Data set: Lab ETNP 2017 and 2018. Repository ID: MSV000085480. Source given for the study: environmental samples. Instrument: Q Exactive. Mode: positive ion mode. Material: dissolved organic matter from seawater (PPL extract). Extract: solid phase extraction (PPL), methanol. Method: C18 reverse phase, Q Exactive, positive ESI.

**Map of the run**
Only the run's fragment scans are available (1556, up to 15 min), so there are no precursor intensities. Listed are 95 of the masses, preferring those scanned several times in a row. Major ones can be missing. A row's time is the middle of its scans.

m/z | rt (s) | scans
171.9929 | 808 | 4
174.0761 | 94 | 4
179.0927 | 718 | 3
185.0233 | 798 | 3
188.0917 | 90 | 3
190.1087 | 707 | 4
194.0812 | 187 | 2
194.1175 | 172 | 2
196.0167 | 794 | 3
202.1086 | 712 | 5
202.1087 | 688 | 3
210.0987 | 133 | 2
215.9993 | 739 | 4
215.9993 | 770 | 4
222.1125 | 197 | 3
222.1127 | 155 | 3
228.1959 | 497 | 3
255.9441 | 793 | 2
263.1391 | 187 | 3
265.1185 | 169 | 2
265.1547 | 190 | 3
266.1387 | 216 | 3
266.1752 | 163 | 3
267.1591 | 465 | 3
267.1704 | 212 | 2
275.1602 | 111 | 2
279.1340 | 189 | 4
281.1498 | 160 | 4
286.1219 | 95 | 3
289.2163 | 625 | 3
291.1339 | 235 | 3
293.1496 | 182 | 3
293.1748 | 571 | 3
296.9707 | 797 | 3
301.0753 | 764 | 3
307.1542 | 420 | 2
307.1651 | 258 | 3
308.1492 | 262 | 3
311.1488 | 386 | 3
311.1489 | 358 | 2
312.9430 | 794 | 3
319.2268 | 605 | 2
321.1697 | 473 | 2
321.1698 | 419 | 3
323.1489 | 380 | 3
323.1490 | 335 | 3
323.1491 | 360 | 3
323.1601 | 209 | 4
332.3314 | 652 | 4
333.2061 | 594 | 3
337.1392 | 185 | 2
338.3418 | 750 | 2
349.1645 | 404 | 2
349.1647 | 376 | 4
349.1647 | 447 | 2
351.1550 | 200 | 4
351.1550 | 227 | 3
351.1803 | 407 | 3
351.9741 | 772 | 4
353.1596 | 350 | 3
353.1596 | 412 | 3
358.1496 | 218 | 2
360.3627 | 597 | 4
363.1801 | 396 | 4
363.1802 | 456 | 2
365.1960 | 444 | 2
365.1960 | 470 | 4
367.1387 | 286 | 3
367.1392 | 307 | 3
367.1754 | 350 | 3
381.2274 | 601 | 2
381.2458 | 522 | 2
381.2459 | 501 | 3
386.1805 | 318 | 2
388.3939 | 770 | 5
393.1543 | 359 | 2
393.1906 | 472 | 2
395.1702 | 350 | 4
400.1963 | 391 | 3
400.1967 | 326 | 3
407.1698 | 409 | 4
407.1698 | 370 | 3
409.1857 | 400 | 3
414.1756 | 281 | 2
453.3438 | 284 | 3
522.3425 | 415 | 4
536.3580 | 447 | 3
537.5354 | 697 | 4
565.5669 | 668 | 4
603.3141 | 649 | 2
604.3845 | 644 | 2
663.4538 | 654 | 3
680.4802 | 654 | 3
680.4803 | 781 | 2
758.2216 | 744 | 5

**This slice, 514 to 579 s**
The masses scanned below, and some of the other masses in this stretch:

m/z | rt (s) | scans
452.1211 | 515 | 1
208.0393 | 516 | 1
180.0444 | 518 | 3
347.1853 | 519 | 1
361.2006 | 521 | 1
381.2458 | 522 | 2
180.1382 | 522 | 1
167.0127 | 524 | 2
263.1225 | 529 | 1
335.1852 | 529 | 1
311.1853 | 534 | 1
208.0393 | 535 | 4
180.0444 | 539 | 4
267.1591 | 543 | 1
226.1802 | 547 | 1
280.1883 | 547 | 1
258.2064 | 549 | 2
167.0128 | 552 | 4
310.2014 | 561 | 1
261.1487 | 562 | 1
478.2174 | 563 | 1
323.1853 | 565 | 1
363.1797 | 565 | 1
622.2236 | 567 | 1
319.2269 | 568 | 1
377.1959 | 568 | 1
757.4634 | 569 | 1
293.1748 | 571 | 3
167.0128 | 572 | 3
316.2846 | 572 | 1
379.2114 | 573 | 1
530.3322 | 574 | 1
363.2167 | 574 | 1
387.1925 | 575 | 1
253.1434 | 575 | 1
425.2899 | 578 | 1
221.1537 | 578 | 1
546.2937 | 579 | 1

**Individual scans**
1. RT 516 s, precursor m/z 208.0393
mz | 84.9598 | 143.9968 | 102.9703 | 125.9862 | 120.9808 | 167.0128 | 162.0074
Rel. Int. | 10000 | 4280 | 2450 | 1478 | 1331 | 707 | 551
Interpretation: Reads as calcium adduct ion (CaC7H10N3O2+). Confidence 0.80.

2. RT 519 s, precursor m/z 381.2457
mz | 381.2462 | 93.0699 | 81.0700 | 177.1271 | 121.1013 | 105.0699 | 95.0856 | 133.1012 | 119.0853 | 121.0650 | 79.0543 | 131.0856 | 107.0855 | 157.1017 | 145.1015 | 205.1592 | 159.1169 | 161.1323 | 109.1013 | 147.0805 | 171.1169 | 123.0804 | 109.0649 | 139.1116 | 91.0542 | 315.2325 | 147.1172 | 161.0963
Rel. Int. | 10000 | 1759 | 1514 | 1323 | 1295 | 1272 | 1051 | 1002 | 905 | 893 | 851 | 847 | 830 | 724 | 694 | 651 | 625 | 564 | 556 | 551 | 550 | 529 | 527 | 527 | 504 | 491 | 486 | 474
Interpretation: Fragments with one fitting formula: 121.1013 C9H13+, 105.0699 C8H9+, 95.0856 C7H11+, 93.0699 C7H9+, 81.0700 C6H9+. Ranked ion formulas (unconfirmed): C22H37O3S+ 0.52. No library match.

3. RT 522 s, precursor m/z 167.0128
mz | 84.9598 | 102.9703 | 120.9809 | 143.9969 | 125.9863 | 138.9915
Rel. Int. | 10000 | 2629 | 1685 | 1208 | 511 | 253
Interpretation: Reads as inorganic or metal-containing ion. Confidence 0.80.

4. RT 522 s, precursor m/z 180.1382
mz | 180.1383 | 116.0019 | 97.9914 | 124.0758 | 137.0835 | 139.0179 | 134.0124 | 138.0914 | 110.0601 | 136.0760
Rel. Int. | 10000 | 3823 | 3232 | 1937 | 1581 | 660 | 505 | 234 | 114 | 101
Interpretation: Neutral losses: C4H8 to 124.0758. The ion is C11H18NO+.

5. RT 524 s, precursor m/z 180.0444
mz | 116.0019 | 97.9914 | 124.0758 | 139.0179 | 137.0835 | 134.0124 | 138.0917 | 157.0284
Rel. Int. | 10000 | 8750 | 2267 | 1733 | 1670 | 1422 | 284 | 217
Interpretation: Reads as calcium adduct ion (CaC6H10N3O+). Confidence 0.90.

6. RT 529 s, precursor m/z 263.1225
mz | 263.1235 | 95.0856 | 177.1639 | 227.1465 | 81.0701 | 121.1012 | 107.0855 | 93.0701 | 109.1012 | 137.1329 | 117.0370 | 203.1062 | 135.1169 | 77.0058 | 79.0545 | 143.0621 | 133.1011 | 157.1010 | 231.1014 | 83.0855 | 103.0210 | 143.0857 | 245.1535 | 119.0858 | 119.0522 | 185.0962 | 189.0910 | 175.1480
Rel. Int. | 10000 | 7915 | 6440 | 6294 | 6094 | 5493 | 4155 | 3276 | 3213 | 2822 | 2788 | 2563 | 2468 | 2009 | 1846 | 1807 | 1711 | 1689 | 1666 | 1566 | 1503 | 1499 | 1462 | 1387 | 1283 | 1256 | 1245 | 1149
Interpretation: Neutral losses: HCl to 227.1465. Fragments: 227.1465 C13H23OS+, 177.1639 C13H21+, 95.0856 C7H11+, 81.0701 C6H9+. Best ion formula, uncertain: C13H24ClOS+. Confidence 0.53.

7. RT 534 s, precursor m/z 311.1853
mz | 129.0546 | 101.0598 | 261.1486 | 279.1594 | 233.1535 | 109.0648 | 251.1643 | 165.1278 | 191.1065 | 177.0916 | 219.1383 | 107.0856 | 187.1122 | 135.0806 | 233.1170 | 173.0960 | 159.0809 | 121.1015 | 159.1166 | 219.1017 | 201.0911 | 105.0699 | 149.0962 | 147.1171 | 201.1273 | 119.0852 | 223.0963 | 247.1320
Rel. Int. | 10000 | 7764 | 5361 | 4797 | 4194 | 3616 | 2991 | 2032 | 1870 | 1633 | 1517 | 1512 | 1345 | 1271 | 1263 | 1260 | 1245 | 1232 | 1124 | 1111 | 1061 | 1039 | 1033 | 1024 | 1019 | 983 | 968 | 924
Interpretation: Neutral losses: CH4O to 279.1594, C2H4O2 to 251.1643, C6H10O4 to 165.1278. Likely formula C17H26O5 ([M+H]+, ion C17H27O5+). Confidence 0.80.

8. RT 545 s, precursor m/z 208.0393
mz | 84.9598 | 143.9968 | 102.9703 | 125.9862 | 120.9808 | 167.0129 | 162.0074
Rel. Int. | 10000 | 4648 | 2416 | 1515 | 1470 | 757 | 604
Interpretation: Reads as calcium adduct ion (CaC7H10N3O2+). Confidence 0.80.

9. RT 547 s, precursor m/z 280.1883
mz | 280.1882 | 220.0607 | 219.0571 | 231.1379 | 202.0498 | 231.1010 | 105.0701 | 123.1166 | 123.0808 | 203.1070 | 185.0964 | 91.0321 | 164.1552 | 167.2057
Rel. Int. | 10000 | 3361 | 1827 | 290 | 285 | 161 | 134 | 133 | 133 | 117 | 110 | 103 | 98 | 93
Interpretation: The ion is C14H27NNaO3+. Another ion of the same compound would help confirm this.

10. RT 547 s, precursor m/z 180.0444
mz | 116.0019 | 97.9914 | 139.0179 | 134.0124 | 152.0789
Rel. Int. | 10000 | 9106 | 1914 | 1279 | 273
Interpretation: Reads as calcium adduct ion (CaC6H10N3O+). Confidence 0.90.

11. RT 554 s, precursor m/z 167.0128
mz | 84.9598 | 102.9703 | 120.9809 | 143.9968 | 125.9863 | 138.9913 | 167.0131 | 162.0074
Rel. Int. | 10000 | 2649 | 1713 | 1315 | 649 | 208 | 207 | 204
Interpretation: Reads as inorganic or metal-containing ion. Confidence 0.80.

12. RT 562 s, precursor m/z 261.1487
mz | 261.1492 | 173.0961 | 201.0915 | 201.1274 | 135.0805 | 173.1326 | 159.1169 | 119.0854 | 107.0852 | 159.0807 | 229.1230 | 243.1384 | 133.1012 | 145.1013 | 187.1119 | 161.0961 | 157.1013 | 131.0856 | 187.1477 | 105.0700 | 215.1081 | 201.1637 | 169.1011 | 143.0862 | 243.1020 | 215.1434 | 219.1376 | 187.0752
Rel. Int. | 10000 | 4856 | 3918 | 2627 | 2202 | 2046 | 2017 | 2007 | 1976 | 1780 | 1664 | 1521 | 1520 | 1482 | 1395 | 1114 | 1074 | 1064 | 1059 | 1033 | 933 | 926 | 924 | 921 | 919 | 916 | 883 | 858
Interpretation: The ion is C16H21O3+. Confidence 1.00.

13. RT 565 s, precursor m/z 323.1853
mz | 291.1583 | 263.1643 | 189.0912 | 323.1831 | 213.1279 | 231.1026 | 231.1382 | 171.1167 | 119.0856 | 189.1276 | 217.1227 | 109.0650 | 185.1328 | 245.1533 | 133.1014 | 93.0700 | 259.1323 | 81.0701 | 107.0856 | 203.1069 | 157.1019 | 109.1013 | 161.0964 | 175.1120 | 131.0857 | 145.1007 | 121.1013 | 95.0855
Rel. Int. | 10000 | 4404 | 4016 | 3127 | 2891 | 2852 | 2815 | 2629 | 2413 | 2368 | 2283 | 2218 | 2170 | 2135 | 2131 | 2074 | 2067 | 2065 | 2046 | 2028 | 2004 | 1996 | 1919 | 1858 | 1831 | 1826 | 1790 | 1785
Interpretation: Neutral losses: CH4O to 291.1583, C2H4O2 to 263.1643. The ion is C18H27O5+. This scan alone may not settle the call. Confidence 0.96.

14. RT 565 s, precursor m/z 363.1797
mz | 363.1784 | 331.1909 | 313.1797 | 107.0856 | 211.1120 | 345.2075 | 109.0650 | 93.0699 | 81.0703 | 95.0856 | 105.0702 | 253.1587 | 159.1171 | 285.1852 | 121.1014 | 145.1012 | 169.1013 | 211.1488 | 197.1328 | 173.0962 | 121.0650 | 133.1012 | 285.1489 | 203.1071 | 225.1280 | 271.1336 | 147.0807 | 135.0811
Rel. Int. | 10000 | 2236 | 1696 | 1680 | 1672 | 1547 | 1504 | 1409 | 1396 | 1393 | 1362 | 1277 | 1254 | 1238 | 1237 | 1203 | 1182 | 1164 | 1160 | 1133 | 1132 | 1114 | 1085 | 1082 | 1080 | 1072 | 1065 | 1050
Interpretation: Fragment formulas: 211.1120 C15H15O+, 107.0856 C8H11+. The ion is C20H27O6+. Confidence 0.99.

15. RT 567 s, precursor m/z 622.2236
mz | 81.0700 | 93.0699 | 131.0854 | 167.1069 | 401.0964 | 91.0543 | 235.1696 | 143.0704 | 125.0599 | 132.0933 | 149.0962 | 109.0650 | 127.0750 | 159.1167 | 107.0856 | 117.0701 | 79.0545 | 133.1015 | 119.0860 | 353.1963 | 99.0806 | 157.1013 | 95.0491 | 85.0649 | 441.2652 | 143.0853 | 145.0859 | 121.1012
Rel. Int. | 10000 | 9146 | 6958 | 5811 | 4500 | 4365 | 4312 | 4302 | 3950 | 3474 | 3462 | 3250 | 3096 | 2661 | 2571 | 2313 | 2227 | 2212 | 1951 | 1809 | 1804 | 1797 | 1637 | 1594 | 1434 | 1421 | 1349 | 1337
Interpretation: Fragments with one fitting formula: 167.1069 C10H15O2+, 131.0854 C10H11+, 93.0699 C7H9+, 91.0543 C7H7+, 81.0700 C6H9+. Often a marker: 91.0543 (benzyl or tropylium); isomers are possible. Ranked ion formulas (unconfirmed): C28H36N3O13+ 0.22. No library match.

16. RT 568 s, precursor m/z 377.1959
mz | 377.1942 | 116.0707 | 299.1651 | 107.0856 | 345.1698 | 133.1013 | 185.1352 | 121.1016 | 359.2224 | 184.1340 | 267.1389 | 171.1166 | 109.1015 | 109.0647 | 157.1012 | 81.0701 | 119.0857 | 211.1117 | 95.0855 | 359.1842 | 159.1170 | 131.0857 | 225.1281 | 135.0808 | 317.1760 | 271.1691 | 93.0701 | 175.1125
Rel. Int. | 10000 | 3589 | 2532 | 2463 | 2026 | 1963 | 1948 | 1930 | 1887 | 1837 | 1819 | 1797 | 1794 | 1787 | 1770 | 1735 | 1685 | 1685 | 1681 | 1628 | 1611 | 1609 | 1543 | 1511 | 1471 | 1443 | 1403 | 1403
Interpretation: Neutral losses: CH4O to 345.1698, C2H4O2 to 317.1760. Assigned product ions: 299.1651 C19H23O3+, 107.0856 C8H11+. Best ion formula, uncertain: C21H29O6+. Confidence 0.84.

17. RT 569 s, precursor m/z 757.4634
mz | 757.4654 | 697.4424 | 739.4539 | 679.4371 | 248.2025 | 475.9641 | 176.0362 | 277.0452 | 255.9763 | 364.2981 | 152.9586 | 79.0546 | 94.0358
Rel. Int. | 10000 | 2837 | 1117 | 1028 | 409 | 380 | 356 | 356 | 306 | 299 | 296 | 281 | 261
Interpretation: Neutral losses: H2O to 739.4539, C2H4O2 to 697.4424. Best ion formula, uncertain: C42H65N2O10+. Confidence 0.87.
Structure candidates for C42H64N2O10 [M+H]+, most likely first:
- 0.05 CNCCNCC1(O)C2OC(=O)C=C2C2C(CC3(O)C2(C)CCC2C3(O)CC3CC(C(C)C4CCCC4)CCC4C(O)CCC2(C=O)C34OC(C)=O)C1O (in silico)
- 0.03 CNCCNCC1(O)C2OC(=O)C=C2C2C(CC3(OC(C)=O)C2(C)CCC2C3(O)CC3CC(C(C)C4CCCC4)CCC4C(O)CCC2(C=O)C34O)C1O (in silico)
- 0.03 CNCCNCC1(O)C2OC(=O)C=C2C2C(CC3(O)C2(C)CCC2C3(O)CC3CC(C(C)C4CCCC4)CCC4C(OC(C)=O)CCC2(C=O)C34O)C1O (in silico)
- 0.89 not listed

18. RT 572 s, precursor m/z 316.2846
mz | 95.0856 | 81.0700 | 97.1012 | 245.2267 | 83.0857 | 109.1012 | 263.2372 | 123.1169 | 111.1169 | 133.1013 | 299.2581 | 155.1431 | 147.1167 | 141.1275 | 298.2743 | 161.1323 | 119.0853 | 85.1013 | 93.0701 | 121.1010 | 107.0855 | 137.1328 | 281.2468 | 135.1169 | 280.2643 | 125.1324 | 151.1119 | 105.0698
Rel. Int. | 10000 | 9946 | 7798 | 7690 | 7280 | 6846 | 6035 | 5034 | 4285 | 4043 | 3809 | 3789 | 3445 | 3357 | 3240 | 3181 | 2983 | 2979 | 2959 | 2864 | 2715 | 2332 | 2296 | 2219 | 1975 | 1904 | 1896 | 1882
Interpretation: The ion is C18H38NO3+. Confidence 1.00.

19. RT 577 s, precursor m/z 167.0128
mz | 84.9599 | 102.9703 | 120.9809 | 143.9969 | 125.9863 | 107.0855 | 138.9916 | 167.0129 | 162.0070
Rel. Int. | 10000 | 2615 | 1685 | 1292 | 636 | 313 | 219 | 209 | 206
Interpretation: Reads as inorganic or metal-containing ion. Confidence 0.80.

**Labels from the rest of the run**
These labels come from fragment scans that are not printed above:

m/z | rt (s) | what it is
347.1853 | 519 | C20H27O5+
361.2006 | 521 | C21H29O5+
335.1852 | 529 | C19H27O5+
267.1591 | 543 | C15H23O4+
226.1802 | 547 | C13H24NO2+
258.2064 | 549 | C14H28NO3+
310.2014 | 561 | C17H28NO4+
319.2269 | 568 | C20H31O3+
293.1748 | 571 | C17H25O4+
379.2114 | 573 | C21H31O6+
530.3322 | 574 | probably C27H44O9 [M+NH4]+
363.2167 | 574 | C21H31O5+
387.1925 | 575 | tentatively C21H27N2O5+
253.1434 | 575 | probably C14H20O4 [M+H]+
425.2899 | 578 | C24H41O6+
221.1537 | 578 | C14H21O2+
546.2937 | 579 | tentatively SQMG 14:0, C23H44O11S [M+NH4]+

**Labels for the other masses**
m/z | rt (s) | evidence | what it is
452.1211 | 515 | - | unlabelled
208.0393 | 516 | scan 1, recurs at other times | probably a calcium adduct ion (perhaps background, or a peak's tail)
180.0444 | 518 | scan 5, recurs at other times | probably a calcium adduct ion (perhaps background, or a peak's tail)
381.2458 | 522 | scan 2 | unlabelled
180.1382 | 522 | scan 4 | probably C11H18NO+
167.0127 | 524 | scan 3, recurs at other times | probably an inorganic or metal-containing ion (perhaps background, or a peak's tail)
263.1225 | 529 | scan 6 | tentatively C13H24ClOS+
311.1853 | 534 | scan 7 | probably C17H26O5 [M+H]+
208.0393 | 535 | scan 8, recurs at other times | probably a calcium adduct ion (perhaps background, or a peak's tail)
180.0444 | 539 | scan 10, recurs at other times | probably a calcium adduct ion (perhaps background, or a peak's tail)
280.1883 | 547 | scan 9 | probably C14H27NNaO3+
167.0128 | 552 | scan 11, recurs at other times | probably an inorganic or metal-containing ion (perhaps background, or a peak's tail)
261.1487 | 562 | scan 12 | C16H21O3+
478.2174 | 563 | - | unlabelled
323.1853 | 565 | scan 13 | probably C18H27O5+
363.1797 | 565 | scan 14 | C20H27O6+
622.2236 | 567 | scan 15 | unlabelled
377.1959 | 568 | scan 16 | tentatively C21H29O6+
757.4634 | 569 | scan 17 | tentatively C42H65N2O10+
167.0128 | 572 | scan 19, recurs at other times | probably an inorganic or metal-containing ion (perhaps background, or a peak's tail)
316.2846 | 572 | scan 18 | C18H38NO3+